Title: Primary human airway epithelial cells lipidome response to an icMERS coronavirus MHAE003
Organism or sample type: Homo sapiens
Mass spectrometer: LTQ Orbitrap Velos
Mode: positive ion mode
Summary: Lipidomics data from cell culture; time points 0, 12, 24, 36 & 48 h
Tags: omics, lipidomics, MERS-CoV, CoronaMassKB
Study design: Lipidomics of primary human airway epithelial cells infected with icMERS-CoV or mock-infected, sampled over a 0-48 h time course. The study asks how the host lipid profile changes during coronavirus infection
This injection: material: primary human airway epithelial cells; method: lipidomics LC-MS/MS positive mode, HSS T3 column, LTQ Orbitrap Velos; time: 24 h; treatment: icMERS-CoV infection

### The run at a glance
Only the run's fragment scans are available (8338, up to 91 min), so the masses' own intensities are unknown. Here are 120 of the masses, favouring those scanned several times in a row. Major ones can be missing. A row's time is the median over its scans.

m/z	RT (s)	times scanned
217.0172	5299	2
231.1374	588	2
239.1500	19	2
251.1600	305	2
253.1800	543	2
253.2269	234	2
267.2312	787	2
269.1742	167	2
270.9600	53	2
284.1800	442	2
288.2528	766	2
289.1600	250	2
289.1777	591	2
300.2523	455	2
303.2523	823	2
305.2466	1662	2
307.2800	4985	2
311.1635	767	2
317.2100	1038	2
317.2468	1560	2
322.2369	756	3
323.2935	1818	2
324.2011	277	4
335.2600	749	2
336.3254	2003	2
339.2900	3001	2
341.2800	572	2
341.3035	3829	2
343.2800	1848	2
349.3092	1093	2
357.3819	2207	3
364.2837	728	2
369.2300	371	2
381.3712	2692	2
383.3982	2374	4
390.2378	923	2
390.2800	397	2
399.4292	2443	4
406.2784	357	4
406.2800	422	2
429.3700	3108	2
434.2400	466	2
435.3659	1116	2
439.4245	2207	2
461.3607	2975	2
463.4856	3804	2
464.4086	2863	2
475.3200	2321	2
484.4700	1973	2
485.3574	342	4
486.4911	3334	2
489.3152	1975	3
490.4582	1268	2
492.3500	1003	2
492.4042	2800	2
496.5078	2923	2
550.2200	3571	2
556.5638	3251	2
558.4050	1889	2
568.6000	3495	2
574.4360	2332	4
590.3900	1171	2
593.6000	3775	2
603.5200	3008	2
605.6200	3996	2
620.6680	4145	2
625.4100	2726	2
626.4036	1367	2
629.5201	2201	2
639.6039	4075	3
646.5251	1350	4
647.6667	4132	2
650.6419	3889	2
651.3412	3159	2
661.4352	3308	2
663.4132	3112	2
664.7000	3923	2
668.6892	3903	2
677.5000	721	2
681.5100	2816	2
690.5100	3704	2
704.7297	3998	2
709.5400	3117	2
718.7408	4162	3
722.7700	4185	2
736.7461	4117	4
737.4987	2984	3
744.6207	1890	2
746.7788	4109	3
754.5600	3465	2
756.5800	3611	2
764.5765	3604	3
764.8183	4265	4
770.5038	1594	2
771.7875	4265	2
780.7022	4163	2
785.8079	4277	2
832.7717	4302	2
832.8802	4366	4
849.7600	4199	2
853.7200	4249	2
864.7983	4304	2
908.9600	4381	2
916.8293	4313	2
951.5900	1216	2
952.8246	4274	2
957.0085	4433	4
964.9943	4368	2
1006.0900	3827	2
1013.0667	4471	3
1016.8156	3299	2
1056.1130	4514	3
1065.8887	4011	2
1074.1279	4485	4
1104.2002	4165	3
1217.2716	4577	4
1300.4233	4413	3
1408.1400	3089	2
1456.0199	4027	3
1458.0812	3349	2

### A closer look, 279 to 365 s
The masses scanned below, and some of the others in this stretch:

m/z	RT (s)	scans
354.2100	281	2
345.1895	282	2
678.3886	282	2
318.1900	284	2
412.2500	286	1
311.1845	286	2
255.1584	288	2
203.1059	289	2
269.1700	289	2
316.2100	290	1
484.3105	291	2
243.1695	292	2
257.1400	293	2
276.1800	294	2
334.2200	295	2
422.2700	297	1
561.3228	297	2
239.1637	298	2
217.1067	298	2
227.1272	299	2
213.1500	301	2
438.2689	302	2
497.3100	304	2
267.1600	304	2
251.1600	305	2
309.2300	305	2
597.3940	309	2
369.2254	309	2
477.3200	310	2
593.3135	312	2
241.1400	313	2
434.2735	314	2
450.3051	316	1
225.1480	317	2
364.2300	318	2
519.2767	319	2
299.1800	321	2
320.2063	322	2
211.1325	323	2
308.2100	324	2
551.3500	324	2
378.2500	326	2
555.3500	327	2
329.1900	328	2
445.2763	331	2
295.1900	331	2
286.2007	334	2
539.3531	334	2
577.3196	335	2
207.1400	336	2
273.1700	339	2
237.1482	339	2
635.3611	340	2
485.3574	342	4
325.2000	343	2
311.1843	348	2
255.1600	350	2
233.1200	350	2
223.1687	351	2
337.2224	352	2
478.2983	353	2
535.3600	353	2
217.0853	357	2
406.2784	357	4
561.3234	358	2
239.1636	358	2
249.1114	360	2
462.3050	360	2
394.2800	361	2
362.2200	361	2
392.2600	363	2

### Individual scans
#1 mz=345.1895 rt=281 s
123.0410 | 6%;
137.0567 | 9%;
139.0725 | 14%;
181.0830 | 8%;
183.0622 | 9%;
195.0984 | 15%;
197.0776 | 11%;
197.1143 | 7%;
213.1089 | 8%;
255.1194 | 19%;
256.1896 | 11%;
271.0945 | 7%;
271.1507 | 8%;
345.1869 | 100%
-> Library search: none. Formula: undetermined.

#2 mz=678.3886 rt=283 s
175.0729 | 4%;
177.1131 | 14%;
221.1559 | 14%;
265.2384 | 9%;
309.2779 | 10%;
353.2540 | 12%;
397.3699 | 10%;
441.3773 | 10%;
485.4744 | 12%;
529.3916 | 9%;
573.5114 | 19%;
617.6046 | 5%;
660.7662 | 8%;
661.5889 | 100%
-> The ion is C29H60NO16+. A better scan would help confirm this. Some main peaks are unassigned, so the spectrum may be mixed.

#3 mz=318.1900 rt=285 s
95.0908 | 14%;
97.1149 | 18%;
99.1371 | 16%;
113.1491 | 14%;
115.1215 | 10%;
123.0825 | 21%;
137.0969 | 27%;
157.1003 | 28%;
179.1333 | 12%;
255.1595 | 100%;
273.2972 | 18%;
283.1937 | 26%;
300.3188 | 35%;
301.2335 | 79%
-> The ion is C15H28NO6+. A better scan would help confirm this. Some main peaks are unassigned, so the spectrum may be mixed.

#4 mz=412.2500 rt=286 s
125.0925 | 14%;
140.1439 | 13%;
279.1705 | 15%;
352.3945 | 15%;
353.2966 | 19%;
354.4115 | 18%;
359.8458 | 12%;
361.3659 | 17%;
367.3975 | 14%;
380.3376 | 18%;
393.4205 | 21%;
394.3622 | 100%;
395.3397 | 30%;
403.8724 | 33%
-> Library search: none. Formula: undetermined. By mass alone: 140.1439 C9H18N+.

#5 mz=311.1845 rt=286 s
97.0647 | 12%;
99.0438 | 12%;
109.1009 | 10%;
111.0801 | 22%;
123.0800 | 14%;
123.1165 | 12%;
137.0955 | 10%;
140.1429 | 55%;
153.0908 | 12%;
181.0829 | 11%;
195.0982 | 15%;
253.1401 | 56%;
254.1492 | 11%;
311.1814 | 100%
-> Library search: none. Formula: undetermined. By mass alone: 140.1429 C9H18N+, 123.1165 C9H15+, 109.1009 C8H13+.

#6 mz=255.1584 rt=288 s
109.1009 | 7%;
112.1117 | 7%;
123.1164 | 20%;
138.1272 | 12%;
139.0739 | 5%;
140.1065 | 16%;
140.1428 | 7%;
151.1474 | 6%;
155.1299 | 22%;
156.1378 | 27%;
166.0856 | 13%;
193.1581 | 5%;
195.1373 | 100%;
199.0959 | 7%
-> Best ion formula, uncertain: C14H23O4+. (p = 0.63).
Fragment ions: m/z 109.1009 C8H13+ | m/z 123.1164 C9H15+ | m/z 139.0739 C8H11O2+ | m/z 151.1474 C11H19+ | m/z 193.1581 C13H21O+ loss of CH2O3 | m/z 195.1373 C12H19O2+ loss of C2H4O2 | m/z 199.0959 C10H15O4+ loss of C4H8

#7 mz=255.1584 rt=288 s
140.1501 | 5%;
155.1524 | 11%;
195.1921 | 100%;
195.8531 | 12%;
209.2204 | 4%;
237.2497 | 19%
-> The ion is C14H23O4+. A better scan would help confirm this. Some main peaks are unassigned, so the spectrum may be mixed.

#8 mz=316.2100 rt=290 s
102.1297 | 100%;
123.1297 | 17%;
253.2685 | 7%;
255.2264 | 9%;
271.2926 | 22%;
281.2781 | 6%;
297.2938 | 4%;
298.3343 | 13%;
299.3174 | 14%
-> The ion is C16H30NO5+. A better scan would help confirm this. Some main peaks are unassigned, so the spectrum may be mixed.

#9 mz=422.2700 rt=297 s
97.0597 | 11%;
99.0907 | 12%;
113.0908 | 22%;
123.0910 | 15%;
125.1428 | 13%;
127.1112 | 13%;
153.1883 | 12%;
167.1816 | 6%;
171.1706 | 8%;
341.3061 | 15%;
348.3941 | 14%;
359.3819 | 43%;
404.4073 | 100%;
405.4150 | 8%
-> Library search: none. Formula: undetermined. By mass alone: 123.0910 C7H11N2+, 99.0907 C5H11N2+.

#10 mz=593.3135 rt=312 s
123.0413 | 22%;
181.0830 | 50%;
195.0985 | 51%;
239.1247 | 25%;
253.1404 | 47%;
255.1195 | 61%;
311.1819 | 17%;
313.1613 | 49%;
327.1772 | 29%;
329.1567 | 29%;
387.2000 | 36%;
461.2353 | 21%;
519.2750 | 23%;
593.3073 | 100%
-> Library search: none. Candidate ion formulas, none certain: C26H50NaO13+ 0.10.

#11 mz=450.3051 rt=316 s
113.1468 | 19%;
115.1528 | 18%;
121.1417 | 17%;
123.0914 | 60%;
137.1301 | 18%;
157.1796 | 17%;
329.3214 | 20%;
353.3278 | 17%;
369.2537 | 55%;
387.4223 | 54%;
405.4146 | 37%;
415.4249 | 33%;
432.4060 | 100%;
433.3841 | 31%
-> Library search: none. Formula: undetermined. By mass alone: 123.0914 C7H11N2+.

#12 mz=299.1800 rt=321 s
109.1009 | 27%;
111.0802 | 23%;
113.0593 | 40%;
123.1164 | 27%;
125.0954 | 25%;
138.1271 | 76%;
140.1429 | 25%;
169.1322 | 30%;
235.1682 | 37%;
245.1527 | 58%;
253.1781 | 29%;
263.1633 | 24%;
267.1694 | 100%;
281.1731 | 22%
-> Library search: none. Formula: undetermined. By mass alone: 140.1429 C9H18N+, 138.1271 C9H16N+, 123.1164 C9H15+, 109.1009 C8H13+.

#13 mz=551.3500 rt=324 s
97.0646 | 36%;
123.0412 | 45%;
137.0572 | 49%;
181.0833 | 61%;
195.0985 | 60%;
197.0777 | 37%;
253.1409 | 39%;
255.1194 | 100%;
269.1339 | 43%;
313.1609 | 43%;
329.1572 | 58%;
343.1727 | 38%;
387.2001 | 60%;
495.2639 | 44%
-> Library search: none. Formula: undetermined.

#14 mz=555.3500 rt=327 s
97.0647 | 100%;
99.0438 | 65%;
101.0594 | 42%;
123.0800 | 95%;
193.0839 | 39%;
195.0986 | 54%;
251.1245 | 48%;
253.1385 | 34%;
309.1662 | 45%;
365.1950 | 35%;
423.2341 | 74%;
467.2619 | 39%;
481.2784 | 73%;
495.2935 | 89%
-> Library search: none. Formula: undetermined.

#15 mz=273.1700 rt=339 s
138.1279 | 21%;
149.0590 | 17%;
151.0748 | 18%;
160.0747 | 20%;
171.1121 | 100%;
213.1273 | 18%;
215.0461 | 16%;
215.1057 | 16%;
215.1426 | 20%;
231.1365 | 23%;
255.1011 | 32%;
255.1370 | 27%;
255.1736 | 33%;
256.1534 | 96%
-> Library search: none. Formula: undetermined. By mass alone: 138.1279 C9H16N+.

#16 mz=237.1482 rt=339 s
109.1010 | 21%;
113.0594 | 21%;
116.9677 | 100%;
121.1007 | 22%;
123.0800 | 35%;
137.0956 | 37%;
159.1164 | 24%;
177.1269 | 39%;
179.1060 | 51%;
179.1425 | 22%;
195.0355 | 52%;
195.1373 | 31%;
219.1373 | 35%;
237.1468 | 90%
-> Best ion formula, uncertain: C14H21O3+. (p = 0.85).
Fragment ions: m/z 109.1010 C8H13+ | m/z 113.0594 C6H9O2+ | m/z 121.1007 C9H13+ | m/z 123.0800 C8H11O+ | m/z 137.0956 C9H13O+ | m/z 159.1164 C12H15+ loss of C2H6O3 | m/z 177.1269 C12H17O+ loss of C2H4O2 | m/z 179.1060 C11H15O2+ loss of C3H6O | m/z 179.1425 C12H19O+ loss of C2H2O2 | m/z 195.1373 C12H19O2+ loss of C2H2O | m/z 219.1373 C14H19O2+ loss of H2O | m/z 237.1468 precursor

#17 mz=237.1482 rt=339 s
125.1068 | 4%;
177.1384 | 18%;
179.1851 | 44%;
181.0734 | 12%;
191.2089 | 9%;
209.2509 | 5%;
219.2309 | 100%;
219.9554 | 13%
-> Best ion formula, uncertain: C14H21O3+. A better scan would help confirm this. Some main peaks are unassigned, so the spectrum may be mixed.

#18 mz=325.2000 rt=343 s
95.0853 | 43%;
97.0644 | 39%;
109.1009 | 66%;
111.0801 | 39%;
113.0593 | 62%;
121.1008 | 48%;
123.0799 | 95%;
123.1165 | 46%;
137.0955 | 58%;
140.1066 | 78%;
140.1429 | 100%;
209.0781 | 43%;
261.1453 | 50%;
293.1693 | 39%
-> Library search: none. Formula: undetermined. By mass alone: 140.1429 C9H18N+, 123.1165 C9H15+, 121.1008 C9H13+, 109.1009 C8H13+, 95.0853 C7H11+.

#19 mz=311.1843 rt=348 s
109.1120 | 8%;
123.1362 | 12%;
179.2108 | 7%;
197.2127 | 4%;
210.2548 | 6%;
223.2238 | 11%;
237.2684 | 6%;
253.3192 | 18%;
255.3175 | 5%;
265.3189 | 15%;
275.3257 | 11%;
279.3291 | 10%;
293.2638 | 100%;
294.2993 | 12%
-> Best ion formula, uncertain: C17H27O5+. A better scan would help confirm this. Some main peaks are unassigned, so the spectrum may be mixed.

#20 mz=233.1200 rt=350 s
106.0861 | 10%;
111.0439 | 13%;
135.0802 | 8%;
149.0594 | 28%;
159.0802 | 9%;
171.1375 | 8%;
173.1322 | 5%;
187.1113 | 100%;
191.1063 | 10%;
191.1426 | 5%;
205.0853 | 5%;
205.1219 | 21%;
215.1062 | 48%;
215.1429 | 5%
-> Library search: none. Formula: undetermined. By mass alone: 106.0861 C4H12NO2+.

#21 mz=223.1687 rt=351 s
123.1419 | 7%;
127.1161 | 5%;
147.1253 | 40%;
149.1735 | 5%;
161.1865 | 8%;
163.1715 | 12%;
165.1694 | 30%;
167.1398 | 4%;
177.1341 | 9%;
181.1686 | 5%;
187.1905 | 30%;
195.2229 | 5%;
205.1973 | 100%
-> Best ion formula, uncertain: C14H23O2+. A better scan would help confirm this. Some main peaks are unassigned, so the spectrum may be mixed.

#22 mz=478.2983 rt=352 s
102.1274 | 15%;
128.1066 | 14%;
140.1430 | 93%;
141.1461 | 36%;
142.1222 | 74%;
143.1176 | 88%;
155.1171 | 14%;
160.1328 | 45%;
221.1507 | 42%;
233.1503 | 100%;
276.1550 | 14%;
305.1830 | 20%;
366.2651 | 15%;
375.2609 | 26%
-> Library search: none. Formula: undetermined. By mass alone: 140.1430 C9H18N+, 102.1274 C6H16N+.

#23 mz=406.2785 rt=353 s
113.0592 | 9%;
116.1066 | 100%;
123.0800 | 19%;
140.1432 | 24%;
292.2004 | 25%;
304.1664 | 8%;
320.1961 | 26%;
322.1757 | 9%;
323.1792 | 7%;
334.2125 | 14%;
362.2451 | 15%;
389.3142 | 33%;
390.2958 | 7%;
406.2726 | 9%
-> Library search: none. Formula: undetermined. By mass alone: 140.1432 C9H18N+.

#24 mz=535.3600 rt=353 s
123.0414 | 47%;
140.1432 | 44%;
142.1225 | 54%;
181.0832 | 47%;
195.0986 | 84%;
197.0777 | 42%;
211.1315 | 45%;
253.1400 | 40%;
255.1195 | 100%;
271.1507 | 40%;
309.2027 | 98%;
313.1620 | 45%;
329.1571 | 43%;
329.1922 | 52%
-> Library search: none. Formula: undetermined. By mass alone: 140.1432 C9H18N+.

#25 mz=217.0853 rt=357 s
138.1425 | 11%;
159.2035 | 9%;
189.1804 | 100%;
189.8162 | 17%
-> The ion is C13H13O3+. A better scan would help confirm this. Some main peaks are unassigned, so the spectrum may be mixed.

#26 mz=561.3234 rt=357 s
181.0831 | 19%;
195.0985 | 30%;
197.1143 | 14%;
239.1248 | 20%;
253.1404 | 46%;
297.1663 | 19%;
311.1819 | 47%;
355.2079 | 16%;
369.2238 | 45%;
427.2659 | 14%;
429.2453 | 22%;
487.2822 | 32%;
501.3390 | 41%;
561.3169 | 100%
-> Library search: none. Formula: undetermined.

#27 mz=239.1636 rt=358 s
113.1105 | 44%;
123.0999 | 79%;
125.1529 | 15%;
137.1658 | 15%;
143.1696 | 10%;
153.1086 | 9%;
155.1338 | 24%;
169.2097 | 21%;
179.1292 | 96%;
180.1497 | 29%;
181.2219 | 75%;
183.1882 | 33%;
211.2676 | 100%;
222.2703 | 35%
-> The ion is C14H23O3+. A better scan would help confirm this. Some main peaks are unassigned, so the spectrum may be mixed.

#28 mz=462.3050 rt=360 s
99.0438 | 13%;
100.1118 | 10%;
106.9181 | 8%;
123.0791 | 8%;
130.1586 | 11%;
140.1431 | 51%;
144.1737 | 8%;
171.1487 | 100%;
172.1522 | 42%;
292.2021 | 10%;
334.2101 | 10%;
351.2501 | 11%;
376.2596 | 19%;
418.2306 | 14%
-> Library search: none. Formula: undetermined. By mass alone: 144.1737 C9H22N+, 140.1431 C9H18N+, 130.1586 C8H20N+, 100.1118 C6H14N+.

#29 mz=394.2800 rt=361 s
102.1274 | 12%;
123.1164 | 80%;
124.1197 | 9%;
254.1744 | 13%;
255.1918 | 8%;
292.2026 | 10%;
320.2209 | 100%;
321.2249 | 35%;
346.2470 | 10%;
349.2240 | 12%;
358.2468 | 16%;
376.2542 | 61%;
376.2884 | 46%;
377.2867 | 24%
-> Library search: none. Formula: undetermined. Neutral losses: C2H7N to 349.2240. By mass alone: 123.1164 C9H15+, 102.1274 C6H16N+.

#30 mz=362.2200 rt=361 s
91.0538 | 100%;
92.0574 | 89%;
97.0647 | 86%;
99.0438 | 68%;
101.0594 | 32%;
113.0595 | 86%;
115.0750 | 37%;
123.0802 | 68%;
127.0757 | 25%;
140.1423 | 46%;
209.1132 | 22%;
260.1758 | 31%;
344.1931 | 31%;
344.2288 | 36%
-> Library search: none. Formula: undetermined. By mass alone: 140.1423 C9H18N+, 127.0757 C7H11O2+, 91.0538 C7H7+.

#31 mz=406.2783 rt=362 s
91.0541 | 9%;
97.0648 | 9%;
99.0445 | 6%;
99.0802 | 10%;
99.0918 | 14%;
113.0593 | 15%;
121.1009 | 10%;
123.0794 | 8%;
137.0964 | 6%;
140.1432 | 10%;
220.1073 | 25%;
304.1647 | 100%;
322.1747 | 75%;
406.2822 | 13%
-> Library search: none. Candidate ion formulas, none certain: C20H40NO7+ 0.14. By mass alone: 140.1432 C9H18N+, 137.0964 C9H13O+, 121.1009 C9H13+, 99.0918 C5H11N2+, 99.0445 C5H7O2+, 91.0541 C7H7+.

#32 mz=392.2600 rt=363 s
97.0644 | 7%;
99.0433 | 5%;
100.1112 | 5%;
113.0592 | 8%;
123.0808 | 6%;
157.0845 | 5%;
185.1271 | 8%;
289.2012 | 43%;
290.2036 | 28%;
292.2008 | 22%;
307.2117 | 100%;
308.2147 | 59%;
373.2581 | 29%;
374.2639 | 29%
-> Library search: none. Formula: undetermined. By mass alone: 123.0808 C8H11O+, 100.1112 C6H14N+.

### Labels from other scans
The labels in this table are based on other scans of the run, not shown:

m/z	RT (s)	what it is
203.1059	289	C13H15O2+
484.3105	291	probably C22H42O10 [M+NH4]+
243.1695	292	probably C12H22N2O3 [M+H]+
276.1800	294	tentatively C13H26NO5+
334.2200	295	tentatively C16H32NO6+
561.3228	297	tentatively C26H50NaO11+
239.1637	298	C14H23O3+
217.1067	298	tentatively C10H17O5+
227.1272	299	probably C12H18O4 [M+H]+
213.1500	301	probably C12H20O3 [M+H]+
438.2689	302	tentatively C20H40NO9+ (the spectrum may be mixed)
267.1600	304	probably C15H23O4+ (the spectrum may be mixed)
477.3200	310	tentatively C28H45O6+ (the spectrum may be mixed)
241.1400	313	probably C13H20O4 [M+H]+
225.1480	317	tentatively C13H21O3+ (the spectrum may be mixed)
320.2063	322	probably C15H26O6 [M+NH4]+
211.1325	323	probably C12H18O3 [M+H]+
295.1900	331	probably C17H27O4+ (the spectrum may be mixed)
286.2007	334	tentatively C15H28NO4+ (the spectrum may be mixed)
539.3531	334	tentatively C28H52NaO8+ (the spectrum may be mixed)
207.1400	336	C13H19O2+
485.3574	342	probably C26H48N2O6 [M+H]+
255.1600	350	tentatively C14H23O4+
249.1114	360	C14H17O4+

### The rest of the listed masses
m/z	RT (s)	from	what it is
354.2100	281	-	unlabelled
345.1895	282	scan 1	unlabelled
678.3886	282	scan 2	probably C29H60NO16+ (the spectrum may be mixed)
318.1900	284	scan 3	probably C15H28NO6+ (the spectrum may be mixed)
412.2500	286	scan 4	unlabelled
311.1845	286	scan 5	unlabelled
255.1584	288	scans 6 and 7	tentatively C14H23O4+
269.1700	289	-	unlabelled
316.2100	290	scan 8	probably C16H30NO5+ (the spectrum may be mixed)
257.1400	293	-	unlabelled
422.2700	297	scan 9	unlabelled
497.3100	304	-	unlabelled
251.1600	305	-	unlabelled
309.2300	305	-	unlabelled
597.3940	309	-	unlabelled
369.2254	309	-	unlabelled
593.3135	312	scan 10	unlabelled
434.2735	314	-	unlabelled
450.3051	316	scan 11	unlabelled
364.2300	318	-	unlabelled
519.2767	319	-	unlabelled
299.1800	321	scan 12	unlabelled
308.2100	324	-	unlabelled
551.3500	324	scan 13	unlabelled
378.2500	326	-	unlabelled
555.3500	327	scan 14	unlabelled
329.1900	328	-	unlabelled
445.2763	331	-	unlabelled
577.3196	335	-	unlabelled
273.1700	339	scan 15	unlabelled
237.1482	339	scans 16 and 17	tentatively C14H21O3+
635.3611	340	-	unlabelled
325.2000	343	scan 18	unlabelled
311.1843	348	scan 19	tentatively C17H27O5+ (the spectrum may be mixed)
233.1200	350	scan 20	unlabelled
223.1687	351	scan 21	tentatively C14H23O2+ (the spectrum may be mixed)
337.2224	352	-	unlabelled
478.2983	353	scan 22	unlabelled
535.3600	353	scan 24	unlabelled
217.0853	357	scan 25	probably C13H13O3+ (the spectrum may be mixed)
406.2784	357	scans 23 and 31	unlabelled
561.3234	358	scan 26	unlabelled
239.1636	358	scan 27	probably C14H23O3+ (the spectrum may be mixed)
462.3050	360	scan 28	unlabelled
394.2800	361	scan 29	unlabelled
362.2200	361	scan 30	unlabelled
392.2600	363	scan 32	unlabelled